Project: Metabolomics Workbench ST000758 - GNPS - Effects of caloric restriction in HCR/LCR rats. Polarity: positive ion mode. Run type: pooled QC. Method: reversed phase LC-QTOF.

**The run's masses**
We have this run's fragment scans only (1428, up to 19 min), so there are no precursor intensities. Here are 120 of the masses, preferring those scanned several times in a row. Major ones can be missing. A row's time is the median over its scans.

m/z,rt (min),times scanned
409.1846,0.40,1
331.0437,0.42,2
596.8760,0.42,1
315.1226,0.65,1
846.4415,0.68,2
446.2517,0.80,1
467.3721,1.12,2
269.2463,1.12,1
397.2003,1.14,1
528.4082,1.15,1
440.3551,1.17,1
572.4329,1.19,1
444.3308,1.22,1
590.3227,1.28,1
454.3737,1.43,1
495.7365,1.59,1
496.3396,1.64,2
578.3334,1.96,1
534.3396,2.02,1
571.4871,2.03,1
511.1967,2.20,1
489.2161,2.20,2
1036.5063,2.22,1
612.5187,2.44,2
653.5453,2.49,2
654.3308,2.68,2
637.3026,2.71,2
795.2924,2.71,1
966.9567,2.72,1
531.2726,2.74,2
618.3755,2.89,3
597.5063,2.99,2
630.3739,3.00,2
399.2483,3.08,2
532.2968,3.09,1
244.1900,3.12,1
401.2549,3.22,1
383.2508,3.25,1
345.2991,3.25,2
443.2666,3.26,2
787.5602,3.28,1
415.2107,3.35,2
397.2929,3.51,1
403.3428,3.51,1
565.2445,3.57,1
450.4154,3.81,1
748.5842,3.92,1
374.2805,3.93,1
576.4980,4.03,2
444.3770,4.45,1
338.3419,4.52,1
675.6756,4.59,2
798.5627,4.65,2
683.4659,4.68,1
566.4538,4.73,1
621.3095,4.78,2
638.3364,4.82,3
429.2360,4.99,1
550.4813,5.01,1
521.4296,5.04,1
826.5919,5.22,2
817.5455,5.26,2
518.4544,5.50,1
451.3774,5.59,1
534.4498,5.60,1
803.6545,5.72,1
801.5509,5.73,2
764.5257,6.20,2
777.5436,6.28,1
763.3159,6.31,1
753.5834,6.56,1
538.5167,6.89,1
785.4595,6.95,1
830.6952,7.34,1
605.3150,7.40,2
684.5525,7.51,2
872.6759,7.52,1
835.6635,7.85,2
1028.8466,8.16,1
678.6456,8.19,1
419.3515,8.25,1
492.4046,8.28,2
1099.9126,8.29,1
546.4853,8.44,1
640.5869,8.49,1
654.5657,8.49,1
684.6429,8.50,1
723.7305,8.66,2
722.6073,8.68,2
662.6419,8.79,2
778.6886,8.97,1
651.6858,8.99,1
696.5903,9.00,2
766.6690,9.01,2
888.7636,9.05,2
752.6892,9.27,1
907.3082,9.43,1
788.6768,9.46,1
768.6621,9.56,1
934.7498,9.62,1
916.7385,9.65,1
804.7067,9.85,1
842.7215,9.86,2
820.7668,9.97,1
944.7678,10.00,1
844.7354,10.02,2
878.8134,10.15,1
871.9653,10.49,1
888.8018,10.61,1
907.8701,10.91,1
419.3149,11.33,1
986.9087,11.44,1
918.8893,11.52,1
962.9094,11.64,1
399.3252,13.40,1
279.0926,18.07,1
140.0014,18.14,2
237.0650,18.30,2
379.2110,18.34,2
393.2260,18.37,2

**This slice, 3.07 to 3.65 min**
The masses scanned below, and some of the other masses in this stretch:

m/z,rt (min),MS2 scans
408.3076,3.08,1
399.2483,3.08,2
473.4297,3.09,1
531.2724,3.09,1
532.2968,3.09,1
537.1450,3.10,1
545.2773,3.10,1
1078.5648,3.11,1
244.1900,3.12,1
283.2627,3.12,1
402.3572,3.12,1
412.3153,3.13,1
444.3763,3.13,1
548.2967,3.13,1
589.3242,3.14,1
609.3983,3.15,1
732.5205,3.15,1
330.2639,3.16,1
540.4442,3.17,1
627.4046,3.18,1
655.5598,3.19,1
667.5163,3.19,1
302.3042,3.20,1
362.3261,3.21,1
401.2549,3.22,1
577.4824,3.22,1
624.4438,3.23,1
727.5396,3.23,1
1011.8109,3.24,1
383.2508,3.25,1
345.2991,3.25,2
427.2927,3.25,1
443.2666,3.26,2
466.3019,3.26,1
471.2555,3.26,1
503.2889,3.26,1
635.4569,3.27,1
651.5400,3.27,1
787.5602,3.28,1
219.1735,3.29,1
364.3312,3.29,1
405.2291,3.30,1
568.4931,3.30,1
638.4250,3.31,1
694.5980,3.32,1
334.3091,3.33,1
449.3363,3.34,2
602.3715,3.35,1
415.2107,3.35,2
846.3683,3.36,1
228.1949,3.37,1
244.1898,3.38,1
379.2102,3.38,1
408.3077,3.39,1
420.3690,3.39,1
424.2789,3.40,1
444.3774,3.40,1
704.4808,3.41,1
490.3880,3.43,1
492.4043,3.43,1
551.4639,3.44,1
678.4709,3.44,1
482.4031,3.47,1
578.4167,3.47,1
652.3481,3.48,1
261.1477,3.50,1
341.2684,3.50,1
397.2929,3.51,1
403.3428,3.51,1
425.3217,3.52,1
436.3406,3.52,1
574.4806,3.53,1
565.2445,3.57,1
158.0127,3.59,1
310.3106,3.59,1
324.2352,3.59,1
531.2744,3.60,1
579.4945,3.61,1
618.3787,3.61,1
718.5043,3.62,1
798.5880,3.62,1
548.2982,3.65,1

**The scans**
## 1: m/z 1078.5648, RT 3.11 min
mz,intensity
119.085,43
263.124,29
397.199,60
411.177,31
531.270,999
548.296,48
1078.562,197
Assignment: Best ion formula, uncertain: C66H80NO12+. This ion alone may not settle the call. Some main peaks are unassigned, so the spectrum may be mixed.

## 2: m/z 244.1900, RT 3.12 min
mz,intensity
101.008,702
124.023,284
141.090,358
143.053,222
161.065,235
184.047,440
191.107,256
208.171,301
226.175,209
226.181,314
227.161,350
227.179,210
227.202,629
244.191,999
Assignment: Composition C13H26NO3+; not identified further. Some main peaks are unassigned, so the spectrum may be mixed.

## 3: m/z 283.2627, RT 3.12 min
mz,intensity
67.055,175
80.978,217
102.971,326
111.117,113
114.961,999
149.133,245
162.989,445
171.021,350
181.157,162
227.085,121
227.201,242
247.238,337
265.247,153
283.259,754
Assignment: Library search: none. No confident formula. Neutral losses: C4H8 to 227.201. Fragments with one fitting formula: 111.117 C8H15+, 67.055 C5H7+.

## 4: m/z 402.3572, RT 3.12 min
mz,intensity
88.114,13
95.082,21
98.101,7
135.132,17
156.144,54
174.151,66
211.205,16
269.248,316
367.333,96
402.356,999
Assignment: Best ion formula, uncertain: C23H48NO4+. (p = 0.60).
Peaks:
- 211.205 = C14H27O+
- 269.248 = C17H33O2+
- 402.356 = C23H48NO4+ (precursor)

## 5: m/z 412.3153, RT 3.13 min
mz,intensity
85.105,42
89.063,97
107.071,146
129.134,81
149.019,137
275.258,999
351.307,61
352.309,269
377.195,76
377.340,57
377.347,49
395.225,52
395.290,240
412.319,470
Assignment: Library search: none. Ranked ion formulas (unconfirmed): C22H42N3O4+ 0.90. Top candidate: [M+H]+ of C22H41N3O4. Under C22H42N3O4+: fragment formulas: 395.290 C22H39N2O4+, 275.258 C16H35O3+, 107.071 C4H11O3+. Neutral losses: NH3 to 395.290.

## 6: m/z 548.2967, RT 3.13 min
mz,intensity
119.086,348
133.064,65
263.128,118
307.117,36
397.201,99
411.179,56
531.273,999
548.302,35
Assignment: Likely formula C33H38O6 ([M+NH4]+, ion C33H42NO6+). (p = 0.90).
Peaks:
- 119.086 = C9H11+
- 133.064 = C9H9O+
- 263.128 = C15H19O4+
- 397.201 = C24H29O5+
- 411.179 = C24H27O6+
- 531.273 = C33H39O6+
- 548.302 = C33H42NO6+ (precursor)

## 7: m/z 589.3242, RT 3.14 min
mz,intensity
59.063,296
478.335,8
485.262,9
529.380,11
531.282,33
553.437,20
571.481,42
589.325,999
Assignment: Best ion formula, uncertain: C35H45N2O6+. This ion alone may not settle the call.

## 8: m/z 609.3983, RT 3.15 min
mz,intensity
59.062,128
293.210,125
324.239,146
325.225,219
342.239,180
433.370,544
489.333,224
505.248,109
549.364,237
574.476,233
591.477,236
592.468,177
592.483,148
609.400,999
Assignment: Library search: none. No confident formula. Neutral losses: C6H8O6 to 433.370.

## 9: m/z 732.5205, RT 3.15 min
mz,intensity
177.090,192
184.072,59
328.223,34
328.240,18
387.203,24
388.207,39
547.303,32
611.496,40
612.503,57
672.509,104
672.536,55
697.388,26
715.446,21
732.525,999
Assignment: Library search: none. Ranked ion formulas (unconfirmed): C46H70NO6+ 0.17.

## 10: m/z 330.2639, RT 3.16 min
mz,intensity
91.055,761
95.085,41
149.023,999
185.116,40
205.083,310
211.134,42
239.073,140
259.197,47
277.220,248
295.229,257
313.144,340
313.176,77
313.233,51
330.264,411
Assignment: Composition C18H36NO4+; not identified further.

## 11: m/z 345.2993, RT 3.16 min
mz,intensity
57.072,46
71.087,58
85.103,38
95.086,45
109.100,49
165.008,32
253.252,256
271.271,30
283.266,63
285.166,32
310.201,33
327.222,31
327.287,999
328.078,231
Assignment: Best ion formula, uncertain: C20H41O4+. This scan alone may not settle the call.

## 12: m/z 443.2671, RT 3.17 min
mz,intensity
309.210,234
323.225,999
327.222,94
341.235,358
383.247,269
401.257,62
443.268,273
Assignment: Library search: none. Ranked ion formulas (unconfirmed): C29H35N2O2+ 0.10. Neutral losses: C2H4O2 to 383.247.

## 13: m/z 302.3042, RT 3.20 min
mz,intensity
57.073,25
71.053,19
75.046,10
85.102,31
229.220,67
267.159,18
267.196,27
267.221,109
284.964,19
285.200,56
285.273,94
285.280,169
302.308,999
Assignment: Composition C18H40NO2+; not identified further.

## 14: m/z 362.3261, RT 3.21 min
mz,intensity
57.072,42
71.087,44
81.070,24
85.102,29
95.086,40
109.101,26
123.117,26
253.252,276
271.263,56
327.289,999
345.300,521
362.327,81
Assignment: Likely the lipid MG 17:0 (C20H40O4, [M+NH4]+). (p = 0.83).
Peaks:
- 253.252 = C17H33O+
- 271.263 = C17H35O2+
- 327.289 = C20H39O3+
- 345.300 = C20H41O4+
- 362.327 = C20H44NO4+ (precursor)

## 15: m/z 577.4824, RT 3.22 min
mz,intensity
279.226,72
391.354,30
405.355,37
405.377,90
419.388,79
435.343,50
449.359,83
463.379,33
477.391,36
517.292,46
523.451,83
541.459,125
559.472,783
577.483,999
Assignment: Best ion formula, uncertain: C36H65O5+. This scan alone may not settle the call. (p = 0.75).
Peaks:
- 419.388 = C28H51O2+
- 463.379 = C29H51O4+
- 477.391 = C30H53O4+
- 523.451 = C36H59O2+
- 541.459 = C36H61O3+
- 559.472 = C36H63O4+
- 577.483 = C36H65O5+ (precursor)

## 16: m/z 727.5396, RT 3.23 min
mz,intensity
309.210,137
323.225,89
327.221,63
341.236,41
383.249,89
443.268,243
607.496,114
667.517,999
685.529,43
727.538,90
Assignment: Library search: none. Ranked ion formulas (unconfirmed): C40H76N2O7P+ 0.09. Neutral losses: C2H4O2 to 667.517.

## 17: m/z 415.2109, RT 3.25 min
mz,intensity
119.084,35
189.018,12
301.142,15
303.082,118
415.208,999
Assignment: Best ion formula, uncertain: C22H32NaO6+. This scan alone may not settle the call.

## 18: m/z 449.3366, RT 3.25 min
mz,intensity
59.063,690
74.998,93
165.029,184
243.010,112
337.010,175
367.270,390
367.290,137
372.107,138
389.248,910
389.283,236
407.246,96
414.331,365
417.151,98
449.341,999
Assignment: Best ion formula, uncertain: C26H45N2O4+. This ion alone may not settle the call.

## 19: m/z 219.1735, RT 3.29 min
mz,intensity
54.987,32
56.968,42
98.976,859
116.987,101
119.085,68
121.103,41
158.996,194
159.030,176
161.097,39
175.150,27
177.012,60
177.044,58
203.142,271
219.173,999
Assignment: Best ion formula, uncertain: C15H23O+. This spectrum alone may not be enough to confirm it. Some main peaks are unassigned, so the spectrum may be mixed.

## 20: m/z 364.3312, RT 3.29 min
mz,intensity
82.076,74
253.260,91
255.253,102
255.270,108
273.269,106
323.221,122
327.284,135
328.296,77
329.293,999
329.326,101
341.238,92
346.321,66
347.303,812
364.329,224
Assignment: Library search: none. No confident formula. Neutral losses: H2O + NH3 to 329.293, C3H9NO2 to 273.269.

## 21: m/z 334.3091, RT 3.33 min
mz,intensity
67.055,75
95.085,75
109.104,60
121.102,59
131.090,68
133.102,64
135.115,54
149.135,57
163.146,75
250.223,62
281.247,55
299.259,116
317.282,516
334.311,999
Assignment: Composition C22H40NO+; not identified further. This scan alone may not settle the call.

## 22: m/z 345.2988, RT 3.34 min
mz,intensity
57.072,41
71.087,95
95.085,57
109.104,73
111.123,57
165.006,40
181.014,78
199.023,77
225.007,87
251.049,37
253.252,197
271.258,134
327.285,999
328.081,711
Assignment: Elutes with scan 14, and together they fit one molecule, C20H40O4, as [M+NH4]+ there and [M+H]+ here. The ion is then C20H41O4+.

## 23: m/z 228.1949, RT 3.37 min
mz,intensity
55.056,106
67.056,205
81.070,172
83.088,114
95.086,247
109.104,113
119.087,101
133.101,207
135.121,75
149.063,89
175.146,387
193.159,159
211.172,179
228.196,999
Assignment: Composition C13H26NO2+; not identified further. This scan alone may not settle the call.

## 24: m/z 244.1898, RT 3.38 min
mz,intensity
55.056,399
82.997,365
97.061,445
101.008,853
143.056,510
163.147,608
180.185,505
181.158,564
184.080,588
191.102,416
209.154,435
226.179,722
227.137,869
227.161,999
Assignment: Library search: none. No confident formula. Neutral losses: H2O to 226.179, H2O + NH3 to 209.154.

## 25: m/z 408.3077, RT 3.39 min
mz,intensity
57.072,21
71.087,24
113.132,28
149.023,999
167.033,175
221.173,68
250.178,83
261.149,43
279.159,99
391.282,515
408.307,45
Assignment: Likely formula C24H38O4 ([M+NH4]+, ion C24H42NO4+). (p = 0.87). Likely class: Benzene and substituted derivatives.
Peaks:
- 149.023 = C8H5O3+
- 279.159 = C16H23O4+
- 391.282 = C24H39O4+
- 408.307 = C24H42NO4+ (precursor)

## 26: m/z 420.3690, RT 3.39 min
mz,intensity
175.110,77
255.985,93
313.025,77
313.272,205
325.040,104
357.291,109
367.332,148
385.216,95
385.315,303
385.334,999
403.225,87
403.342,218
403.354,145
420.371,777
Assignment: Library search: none. No confident formula. Neutral losses: NH3 to 403.342, H2O + NH3 to 385.334.

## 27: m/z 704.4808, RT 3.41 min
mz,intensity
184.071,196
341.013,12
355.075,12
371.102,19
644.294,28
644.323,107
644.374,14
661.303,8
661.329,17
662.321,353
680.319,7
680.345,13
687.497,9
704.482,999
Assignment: Best ion formula, uncertain: C37H71NO9P+. This scan alone may not settle the call.

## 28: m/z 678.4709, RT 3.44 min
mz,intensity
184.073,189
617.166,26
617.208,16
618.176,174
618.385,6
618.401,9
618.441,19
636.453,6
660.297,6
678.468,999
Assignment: Best ion formula, uncertain: C35H69NO9P+. This scan alone may not settle the call.

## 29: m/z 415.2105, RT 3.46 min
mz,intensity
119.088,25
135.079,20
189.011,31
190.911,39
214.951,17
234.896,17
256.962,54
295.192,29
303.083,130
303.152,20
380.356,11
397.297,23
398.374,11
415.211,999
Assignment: Best ion formula, uncertain: C22H32NaO6+. This scan alone may not settle the call.

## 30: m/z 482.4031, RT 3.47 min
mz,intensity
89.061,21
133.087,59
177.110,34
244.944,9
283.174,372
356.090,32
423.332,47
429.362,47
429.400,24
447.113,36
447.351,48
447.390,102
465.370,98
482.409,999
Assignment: Composition C25H56NO7+; not identified further. This scan alone may not settle the call. (p = 0.93).
Peaks:
- 283.174 = C12H27O7+
- 423.332 = C22H47O7+
- 482.409 = C25H56NO7+ (precursor)

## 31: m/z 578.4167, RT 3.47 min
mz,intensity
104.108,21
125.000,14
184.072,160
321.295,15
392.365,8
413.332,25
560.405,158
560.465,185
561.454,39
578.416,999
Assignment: Best ion formula, uncertain: C30H61NO7P+. This scan alone may not settle the call.

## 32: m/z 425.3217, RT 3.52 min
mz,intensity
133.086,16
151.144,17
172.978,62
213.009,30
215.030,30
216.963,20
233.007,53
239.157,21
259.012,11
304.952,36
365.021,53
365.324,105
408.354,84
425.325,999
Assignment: Best ion formula, uncertain: C23H46NaO5+. This ion alone may not settle the call.

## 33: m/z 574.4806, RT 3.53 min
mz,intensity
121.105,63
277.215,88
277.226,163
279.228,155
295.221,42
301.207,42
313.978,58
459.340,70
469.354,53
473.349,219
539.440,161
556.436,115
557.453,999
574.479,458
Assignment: Best ion formula, uncertain: C36H64NO4+. This scan alone may not settle the call.

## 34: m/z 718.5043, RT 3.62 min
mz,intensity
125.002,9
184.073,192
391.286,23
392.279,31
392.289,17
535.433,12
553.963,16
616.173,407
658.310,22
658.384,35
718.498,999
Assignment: Best ion formula, uncertain: C38H73NO9P+. This scan alone may not settle the call.

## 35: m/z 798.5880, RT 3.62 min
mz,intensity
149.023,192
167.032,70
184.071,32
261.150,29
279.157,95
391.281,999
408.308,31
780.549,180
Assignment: Best ion formula, uncertain: C45H83NO8P+. What was isolated is the M+2 isotope of that ion.

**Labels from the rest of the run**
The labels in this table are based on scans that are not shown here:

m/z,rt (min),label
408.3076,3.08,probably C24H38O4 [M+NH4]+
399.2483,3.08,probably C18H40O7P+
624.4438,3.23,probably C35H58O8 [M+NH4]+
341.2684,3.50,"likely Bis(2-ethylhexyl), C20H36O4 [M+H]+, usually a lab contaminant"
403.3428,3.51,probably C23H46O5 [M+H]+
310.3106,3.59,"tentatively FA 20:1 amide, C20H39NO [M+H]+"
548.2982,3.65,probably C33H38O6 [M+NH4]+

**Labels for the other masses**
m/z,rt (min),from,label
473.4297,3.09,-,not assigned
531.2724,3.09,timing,probably [M+H]+ of the molecule that gives 548.2967 (C33H38O6)
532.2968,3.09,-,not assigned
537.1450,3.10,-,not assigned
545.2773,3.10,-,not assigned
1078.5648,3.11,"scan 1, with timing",probably [2M+NH4]+ of the molecule that gives 548.2967 (C33H38O6)
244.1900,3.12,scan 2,probably C13H26NO3+ (the spectrum may be mixed)
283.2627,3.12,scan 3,not assigned
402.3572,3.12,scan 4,tentatively C23H48NO4+
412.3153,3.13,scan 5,not assigned
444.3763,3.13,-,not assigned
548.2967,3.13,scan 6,probably C33H38O6 [M+NH4]+
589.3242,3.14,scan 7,tentatively C35H45N2O6+
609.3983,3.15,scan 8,not assigned
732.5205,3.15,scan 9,not assigned
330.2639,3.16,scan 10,probably C18H36NO4+
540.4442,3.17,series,"likely an ethoxylated polymer, in a series 44.026 Da apart in neutral mass"
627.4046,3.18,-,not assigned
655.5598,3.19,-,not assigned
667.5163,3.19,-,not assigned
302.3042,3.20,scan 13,probably C18H40NO2+
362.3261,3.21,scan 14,"likely MG 17:0, C20H40O4 [M+NH4]+"
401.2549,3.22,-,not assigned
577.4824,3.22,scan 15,tentatively C36H65O5+
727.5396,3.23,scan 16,not assigned
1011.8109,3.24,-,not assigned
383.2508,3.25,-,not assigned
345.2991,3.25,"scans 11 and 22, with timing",probably [M+H]+ of the molecule that gives 362.3261 (likely MG 17:0)
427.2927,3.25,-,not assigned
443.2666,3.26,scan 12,not assigned
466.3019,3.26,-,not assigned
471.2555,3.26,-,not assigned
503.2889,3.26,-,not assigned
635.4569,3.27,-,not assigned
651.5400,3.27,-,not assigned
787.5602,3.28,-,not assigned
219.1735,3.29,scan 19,tentatively C15H23O+ (the spectrum may be mixed)
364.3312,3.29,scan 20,not assigned
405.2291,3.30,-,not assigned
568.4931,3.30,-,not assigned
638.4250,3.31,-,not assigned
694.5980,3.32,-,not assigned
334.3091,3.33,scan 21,probably C22H40NO+
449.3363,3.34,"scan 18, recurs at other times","tentatively C26H45N2O4+ (perhaps background, or a peak's tail)"
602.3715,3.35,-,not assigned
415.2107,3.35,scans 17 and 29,tentatively C22H32NaO6+
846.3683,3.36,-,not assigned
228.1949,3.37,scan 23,probably C13H26NO2+
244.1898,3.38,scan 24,not assigned
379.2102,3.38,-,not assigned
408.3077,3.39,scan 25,probably C24H38O4 [M+NH4]+
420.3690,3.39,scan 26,not assigned
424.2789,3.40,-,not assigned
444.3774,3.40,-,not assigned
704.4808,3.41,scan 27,tentatively C37H71NO9P+
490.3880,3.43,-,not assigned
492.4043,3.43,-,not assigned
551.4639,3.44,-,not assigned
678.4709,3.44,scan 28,tentatively C35H69NO9P+
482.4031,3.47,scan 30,probably C25H56NO7+
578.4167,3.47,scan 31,tentatively C30H61NO7P+
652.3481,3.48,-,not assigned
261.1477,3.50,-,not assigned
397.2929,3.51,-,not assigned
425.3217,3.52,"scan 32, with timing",probably [M+Na]+ of the molecule that gives 403.3428 (C23H46O5)
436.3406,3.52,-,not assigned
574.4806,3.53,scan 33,tentatively C36H64NO4+
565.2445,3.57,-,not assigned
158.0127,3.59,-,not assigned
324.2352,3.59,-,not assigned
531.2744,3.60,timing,probably [M+H]+ of the molecule that gives 548.2982 (C33H38O6)
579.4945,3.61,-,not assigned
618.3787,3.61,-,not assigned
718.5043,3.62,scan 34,tentatively C38H73NO9P+
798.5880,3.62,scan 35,perhaps an isotope peak of C45H83NO8P+

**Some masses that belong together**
- At 3.13 min, 3 masses probably come from one molecule, C33H38O6: 548.2967 [M+NH4]+, 531.2724 [M+H]+ and 1078.5648 [2M+NH4]+.
- At 3.21 min, 2 masses probably come from one molecule, likely MG 17:0 (C20H40O4): 362.3261 [M+NH4]+ and 345.2991 [M+H]+.
- At 3.51 min, 2 masses probably come from one molecule, C23H46O5: 403.3428 [M+H]+ and 425.3217 [M+Na]+.
- At 3.65 min, 2 masses probably come from one molecule, C33H38O6: 548.2982 [M+NH4]+ and 531.2744 [M+H]+.